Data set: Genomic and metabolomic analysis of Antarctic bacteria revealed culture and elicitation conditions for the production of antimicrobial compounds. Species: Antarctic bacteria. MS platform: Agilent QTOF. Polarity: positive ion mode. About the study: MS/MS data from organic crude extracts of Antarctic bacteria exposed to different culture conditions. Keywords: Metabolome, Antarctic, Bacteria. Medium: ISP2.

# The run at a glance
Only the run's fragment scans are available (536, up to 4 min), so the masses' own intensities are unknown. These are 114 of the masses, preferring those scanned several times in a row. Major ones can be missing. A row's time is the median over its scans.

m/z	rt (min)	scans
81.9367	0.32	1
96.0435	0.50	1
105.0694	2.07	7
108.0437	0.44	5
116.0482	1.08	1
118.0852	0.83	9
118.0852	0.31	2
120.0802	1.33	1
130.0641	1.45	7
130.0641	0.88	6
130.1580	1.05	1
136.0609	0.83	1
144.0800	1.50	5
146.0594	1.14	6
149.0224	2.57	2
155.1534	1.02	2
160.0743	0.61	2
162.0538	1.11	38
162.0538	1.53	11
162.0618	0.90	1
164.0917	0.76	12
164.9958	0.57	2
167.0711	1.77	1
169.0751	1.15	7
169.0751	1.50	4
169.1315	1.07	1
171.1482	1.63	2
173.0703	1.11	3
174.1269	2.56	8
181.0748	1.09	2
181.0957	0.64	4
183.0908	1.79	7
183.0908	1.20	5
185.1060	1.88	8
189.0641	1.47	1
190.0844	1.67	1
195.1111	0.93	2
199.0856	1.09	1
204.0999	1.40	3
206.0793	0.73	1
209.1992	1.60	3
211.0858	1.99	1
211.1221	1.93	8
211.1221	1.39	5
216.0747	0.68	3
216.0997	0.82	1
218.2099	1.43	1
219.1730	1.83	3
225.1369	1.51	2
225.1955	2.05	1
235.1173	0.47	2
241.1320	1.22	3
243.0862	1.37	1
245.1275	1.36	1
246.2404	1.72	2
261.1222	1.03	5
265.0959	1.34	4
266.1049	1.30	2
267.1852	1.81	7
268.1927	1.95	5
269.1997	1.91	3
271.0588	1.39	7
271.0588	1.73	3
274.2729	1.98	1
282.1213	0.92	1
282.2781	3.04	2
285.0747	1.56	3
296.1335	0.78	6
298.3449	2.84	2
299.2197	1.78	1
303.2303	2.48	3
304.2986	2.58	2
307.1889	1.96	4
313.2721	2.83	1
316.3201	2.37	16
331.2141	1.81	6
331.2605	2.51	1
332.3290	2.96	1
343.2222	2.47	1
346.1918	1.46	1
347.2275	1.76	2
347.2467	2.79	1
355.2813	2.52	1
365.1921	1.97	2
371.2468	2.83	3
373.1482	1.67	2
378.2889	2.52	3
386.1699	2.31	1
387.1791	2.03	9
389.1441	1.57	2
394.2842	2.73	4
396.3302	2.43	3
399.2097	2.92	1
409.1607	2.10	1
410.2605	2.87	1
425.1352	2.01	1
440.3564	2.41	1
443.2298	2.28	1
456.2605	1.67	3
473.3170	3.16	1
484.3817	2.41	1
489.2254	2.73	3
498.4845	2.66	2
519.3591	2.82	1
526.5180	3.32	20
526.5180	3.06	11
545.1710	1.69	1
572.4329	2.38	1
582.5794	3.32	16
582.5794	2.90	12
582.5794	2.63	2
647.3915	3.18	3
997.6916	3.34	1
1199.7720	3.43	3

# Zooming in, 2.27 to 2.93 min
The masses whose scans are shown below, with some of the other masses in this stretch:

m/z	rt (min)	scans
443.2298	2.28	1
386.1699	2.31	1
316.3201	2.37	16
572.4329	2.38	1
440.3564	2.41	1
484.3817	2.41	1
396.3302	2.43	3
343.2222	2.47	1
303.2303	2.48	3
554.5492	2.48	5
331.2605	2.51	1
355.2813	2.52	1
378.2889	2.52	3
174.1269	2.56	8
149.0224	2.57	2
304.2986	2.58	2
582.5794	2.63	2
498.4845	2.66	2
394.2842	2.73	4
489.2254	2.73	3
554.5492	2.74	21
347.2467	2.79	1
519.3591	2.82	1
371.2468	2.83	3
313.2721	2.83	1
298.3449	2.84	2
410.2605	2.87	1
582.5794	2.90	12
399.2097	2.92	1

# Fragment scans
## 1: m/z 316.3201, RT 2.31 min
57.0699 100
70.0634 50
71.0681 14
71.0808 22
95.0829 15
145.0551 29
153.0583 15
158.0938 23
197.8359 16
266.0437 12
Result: Composition C19H42NO2+; not identified further. Estimated probability 0.94.
Peaks:
- 57.0699 C4H9+
- 70.0634 C4H8N+

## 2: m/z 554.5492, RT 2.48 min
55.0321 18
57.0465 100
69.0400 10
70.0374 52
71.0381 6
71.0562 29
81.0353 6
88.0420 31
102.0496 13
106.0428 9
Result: Ion formula probably C35H72NO3+. A better scan would help confirm this. Some main peaks are unassigned, so the spectrum may be mixed.

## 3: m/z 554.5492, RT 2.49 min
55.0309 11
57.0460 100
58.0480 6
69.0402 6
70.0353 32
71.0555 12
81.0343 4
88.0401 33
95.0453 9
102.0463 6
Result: Ion formula probably C35H72NO3+. A better scan would help confirm this. Some main peaks are unassigned, so the spectrum may be mixed.

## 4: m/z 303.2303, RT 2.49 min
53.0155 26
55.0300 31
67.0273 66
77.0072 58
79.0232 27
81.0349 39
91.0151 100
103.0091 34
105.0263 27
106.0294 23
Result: Ion formula probably C18H32NaO2+. Another ion of the same compound would help confirm this. Some main peaks are unassigned, so the spectrum may be mixed.

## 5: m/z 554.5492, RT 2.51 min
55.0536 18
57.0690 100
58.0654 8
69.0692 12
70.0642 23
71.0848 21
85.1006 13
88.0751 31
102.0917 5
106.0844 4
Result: Ion formula probably C35H72NO3+. Estimated probability 0.88.
Peaks:
- 55.0536 C4H7+
- 57.0690 C4H9+
- 69.0692 C5H9+
- 71.0848 C5H11+
- 85.1006 C6H13+

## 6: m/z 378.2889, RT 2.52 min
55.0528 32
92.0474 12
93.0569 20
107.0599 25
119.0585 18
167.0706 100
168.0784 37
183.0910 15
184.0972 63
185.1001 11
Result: Small ions: 55.0528 C4H7+.

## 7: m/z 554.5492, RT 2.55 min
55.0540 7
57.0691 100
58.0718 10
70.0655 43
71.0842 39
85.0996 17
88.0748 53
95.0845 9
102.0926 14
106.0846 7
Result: Ion formula probably C35H72NO3+. Estimated probability 0.88.
Peaks:
- 55.0540 C4H7+
- 57.0691 C4H9+
- 71.0842 C5H11+
- 85.0996 C6H13+
- 95.0845 C7H11+

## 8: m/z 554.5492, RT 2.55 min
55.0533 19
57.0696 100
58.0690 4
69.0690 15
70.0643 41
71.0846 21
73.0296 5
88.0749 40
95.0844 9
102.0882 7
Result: Ion formula probably C35H72NO3+. Estimated probability 0.88.
Peaks:
- 55.0533 C4H7+
- 57.0696 C4H9+
- 69.0690 C5H9+
- 71.0846 C5H11+
- 73.0296 C3H5O2+
- 95.0844 C7H11+

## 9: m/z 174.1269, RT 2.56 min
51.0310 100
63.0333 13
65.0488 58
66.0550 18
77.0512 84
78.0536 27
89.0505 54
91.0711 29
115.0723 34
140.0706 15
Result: Composition C12H16N+; not identified further. A better scan would help confirm this. Some main peaks are unassigned, so the spectrum may be mixed.

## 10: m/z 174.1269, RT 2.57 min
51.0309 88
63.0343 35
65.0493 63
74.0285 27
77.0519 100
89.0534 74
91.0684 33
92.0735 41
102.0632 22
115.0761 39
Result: Composition C12H16N+; not identified further. A better scan would help confirm this. Some main peaks are unassigned, so the spectrum may be mixed.

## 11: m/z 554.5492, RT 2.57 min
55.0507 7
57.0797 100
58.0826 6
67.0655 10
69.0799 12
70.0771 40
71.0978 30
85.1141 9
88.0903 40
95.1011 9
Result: Ion formula probably C35H72NO3+. A better scan would help confirm this. Some main peaks are unassigned, so the spectrum may be mixed.

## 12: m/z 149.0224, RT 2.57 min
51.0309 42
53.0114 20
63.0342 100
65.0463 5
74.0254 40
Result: Ion formula probably C8H5O3+. Some main peaks are unassigned, so the spectrum may be mixed.

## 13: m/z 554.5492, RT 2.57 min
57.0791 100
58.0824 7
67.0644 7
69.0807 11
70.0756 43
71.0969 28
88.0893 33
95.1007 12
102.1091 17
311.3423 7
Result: Ion formula probably C35H72NO3+. A better scan would help confirm this. Some main peaks are unassigned, so the spectrum may be mixed.

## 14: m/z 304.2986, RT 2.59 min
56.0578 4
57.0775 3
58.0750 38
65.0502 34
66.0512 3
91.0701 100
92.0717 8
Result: Composition C21H38N+; not identified further. Some main peaks are unassigned, so the spectrum may be mixed.

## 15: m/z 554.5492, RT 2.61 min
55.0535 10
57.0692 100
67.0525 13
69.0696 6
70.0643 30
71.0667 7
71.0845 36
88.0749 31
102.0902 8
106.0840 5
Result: Ion formula probably C35H72NO3+. Estimated probability 0.88.
Peaks:
- 55.0535 C4H7+
- 57.0692 C4H9+
- 67.0525 C5H7+
- 69.0696 C5H9+
- 71.0845 C5H11+

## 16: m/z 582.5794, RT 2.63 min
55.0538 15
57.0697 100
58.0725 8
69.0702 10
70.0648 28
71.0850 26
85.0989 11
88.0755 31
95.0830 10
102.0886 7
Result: Ranked ion formulas (unconfirmed): C37H76NO3+, score 0.62. The first would be C37H75NO3 as [M+H]+. If C37H76NO3+: assigned product ions: 88.0755 C4H10NO+, 71.0850 C5H11+, 70.0648 C4H8N+, 69.0702 C5H9+, 57.0697 C4H9+, 55.0538 C4H7+.

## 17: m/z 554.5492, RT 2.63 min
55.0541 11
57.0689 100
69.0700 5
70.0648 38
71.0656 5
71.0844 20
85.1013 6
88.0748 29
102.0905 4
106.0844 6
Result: Ion formula probably C35H72NO3+. Estimated probability 0.88.
Peaks:
- 55.0541 C4H7+
- 57.0689 C4H9+
- 69.0700 C5H9+
- 71.0844 C5H11+
- 85.1013 C6H13+

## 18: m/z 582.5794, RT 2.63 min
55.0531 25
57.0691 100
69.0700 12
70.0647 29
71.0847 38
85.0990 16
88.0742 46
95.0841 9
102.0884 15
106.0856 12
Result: Ranked ion formulas (unconfirmed): C37H76NO3+, score 0.81. The first would be C37H75NO3 as [M+H]+. If C37H76NO3+: assigned product ions: 106.0856 C4H12NO2+, 95.0841 C7H11+, 88.0742 C4H10NO+, 71.0847 C5H11+, 70.0647 C4H8N+, 69.0700 C5H9+, 57.0691 C4H9+, 55.0531 C4H7+.

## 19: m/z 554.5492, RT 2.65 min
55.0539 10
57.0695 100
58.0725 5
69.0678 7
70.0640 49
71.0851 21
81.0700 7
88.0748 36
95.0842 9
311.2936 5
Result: Ion formula probably C35H72NO3+. Estimated probability 0.88.
Peaks:
- 55.0539 C4H7+
- 57.0695 C4H9+
- 71.0851 C5H11+
- 81.0700 C6H9+
- 95.0842 C7H11+
- 311.2936 C20H39O2+

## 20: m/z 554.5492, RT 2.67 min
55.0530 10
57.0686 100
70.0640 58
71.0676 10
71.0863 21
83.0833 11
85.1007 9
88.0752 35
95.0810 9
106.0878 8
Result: Ion formula probably C35H72NO3+. Estimated probability 0.88.
Peaks:
- 55.0530 C4H7+
- 57.0686 C4H9+
- 71.0863 C5H11+
- 85.1007 C6H13+

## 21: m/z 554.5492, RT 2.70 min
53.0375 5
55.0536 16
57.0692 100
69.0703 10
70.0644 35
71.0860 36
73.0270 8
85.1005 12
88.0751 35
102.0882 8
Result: Ion formula probably C35H72NO3+. Estimated probability 0.88.
Peaks:
- 53.0375 C4H5+
- 55.0536 C4H7+
- 57.0692 C4H9+
- 69.0703 C5H9+
- 71.0860 C5H11+
- 73.0270 C3H5O2+
- 85.1005 C6H13+

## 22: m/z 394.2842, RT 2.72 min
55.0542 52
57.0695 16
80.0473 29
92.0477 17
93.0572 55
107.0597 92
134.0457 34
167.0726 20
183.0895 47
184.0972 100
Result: Small ions: 57.0695 C4H9+, 55.0542 C4H7+.

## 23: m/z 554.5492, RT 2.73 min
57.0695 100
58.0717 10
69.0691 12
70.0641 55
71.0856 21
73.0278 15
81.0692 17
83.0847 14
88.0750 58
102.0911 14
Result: Ion formula probably C35H72NO3+. Estimated probability 0.88.
Peaks:
- 57.0695 C4H9+
- 69.0691 C5H9+
- 71.0856 C5H11+
- 73.0278 C3H5O2+
- 81.0692 C6H9+
- 83.0847 C6H11+

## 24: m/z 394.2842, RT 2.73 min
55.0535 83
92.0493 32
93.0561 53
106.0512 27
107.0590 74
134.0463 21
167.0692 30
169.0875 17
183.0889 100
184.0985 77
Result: Small ions: 92.0493 C6H6N+, 55.0535 C4H7+.

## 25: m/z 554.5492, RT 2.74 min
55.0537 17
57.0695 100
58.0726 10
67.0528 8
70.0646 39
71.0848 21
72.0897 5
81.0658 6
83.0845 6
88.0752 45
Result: Ion formula probably C35H72NO3+. Estimated probability 0.88.
Peaks:
- 55.0537 C4H7+
- 57.0695 C4H9+
- 67.0528 C5H7+
- 71.0848 C5H11+
- 83.0845 C6H11+

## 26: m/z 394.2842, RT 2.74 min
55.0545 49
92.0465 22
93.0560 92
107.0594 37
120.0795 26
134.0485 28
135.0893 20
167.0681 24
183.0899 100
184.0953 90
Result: Small ions: 55.0545 C4H7+.

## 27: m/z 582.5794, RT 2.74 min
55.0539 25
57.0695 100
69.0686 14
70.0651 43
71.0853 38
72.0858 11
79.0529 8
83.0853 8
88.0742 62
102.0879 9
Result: Ranked ion formulas (unconfirmed): C37H76NO3+, score 0.68. The first would be C37H75NO3 as [M+H]+. If C37H76NO3+: fragments: 88.0742 C4H10NO+, 83.0853 C6H11+, 79.0529 C6H7+, 71.0853 C5H11+, 70.0651 C4H8N+, 69.0686 C5H9+, 57.0695 C4H9+, 55.0539 C4H7+.

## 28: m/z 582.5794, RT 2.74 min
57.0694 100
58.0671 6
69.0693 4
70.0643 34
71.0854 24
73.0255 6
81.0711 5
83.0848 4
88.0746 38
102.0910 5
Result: Ranked ion formulas (unconfirmed): C37H76NO3+, score 0.80. The first would be C37H75NO3 as [M+H]+. If C37H76NO3+: assigned product ions: 102.0910 C5H12NO+, 88.0746 C4H10NO+, 83.0848 C6H11+, 81.0711 C6H9+, 71.0854 C5H11+, 70.0643 C4H8N+, 69.0693 C5H9+, 57.0694 C4H9+.

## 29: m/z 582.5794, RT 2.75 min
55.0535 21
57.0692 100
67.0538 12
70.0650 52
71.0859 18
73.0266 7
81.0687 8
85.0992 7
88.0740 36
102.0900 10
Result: Ranked ion formulas (unconfirmed): C37H76NO3+, score 0.80. The first would be C37H75NO3 as [M+H]+. If C37H76NO3+: peaks explained: 102.0900 C5H12NO+, 88.0740 C4H10NO+, 85.0992 C6H13+, 81.0687 C6H9+, 73.0266 C3H5O2+, 71.0859 C5H11+, 70.0650 C4H8N+, 67.0538 C5H7+, 57.0692 C4H9+, 55.0535 C4H7+.

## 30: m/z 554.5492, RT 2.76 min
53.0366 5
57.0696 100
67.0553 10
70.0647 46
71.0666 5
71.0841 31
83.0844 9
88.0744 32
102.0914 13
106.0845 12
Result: Ion formula probably C35H72NO3+. Estimated probability 0.88.
Peaks:
- 57.0696 C4H9+
- 67.0553 C5H7+
- 71.0841 C5H11+
- 83.0844 C6H11+

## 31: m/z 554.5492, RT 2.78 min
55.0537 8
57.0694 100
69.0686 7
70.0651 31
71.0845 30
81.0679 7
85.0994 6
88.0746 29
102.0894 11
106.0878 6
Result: Ion formula probably C35H72NO3+. Estimated probability 0.88.
Peaks:
- 55.0537 C4H7+
- 57.0694 C4H9+
- 69.0686 C5H9+
- 71.0845 C5H11+
- 85.0994 C6H13+

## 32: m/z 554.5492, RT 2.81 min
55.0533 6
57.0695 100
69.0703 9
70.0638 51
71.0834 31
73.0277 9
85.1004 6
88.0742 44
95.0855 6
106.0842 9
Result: Ion formula probably C35H72NO3+. Estimated probability 0.88.
Peaks:
- 55.0533 C4H7+
- 57.0695 C4H9+
- 69.0703 C5H9+
- 73.0277 C3H5O2+
- 85.1004 C6H13+
- 95.0855 C7H11+

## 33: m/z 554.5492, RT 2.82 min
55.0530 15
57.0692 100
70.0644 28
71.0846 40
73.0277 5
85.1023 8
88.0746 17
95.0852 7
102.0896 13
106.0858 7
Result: Ion formula probably C35H72NO3+. Estimated probability 0.88.
Peaks:
- 55.0530 C4H7+
- 57.0692 C4H9+
- 71.0846 C5H11+
- 73.0277 C3H5O2+
- 85.1023 C6H13+
- 95.0852 C7H11+

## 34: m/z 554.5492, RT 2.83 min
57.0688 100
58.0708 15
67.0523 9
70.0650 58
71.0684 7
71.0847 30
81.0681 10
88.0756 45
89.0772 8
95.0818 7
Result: Ion formula probably C35H72NO3+. Estimated probability 0.88.
Peaks:
- 57.0688 C4H9+
- 71.0847 C5H11+
- 81.0681 C6H9+

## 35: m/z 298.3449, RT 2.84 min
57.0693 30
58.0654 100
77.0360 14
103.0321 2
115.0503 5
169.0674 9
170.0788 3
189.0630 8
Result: Composition C20H44N+; not identified further. A better scan would help confirm this. Estimated probability 0.92.
Peaks:
- 57.0693 C4H9+
- 58.0654 C3H8N+

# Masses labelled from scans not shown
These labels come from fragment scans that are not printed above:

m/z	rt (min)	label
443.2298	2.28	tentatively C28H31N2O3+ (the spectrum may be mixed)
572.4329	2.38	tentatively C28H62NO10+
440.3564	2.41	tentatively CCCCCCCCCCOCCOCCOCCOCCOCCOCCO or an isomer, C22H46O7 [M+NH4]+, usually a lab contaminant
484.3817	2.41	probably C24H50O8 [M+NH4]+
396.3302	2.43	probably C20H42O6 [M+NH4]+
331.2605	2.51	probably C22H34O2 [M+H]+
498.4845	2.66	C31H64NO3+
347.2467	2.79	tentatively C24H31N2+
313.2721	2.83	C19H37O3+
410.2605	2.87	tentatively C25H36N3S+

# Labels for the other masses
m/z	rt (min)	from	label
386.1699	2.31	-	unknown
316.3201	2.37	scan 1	C19H42NO2+
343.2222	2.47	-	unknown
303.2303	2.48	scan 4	tentatively C18H32NaO2+ (the spectrum may be mixed)
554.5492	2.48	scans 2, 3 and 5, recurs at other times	tentatively C35H72NO3+ (the spectrum may be mixed) (perhaps background, or a peak's tail)
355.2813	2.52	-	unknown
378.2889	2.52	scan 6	unknown
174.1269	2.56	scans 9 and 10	probably C12H16N+ (the spectrum may be mixed)
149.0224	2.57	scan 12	tentatively C8H5O3+ (the spectrum may be mixed)
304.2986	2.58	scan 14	probably C21H38N+ (the spectrum may be mixed)
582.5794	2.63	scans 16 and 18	unknown
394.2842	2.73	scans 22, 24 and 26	unknown
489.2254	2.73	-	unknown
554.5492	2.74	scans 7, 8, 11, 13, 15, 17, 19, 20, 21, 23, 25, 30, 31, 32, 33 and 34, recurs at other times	tentatively C35H72NO3+ (perhaps background, or a peak's tail)
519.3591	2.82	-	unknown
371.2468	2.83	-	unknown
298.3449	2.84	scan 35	probably C20H44N+
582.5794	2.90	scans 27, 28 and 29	unknown
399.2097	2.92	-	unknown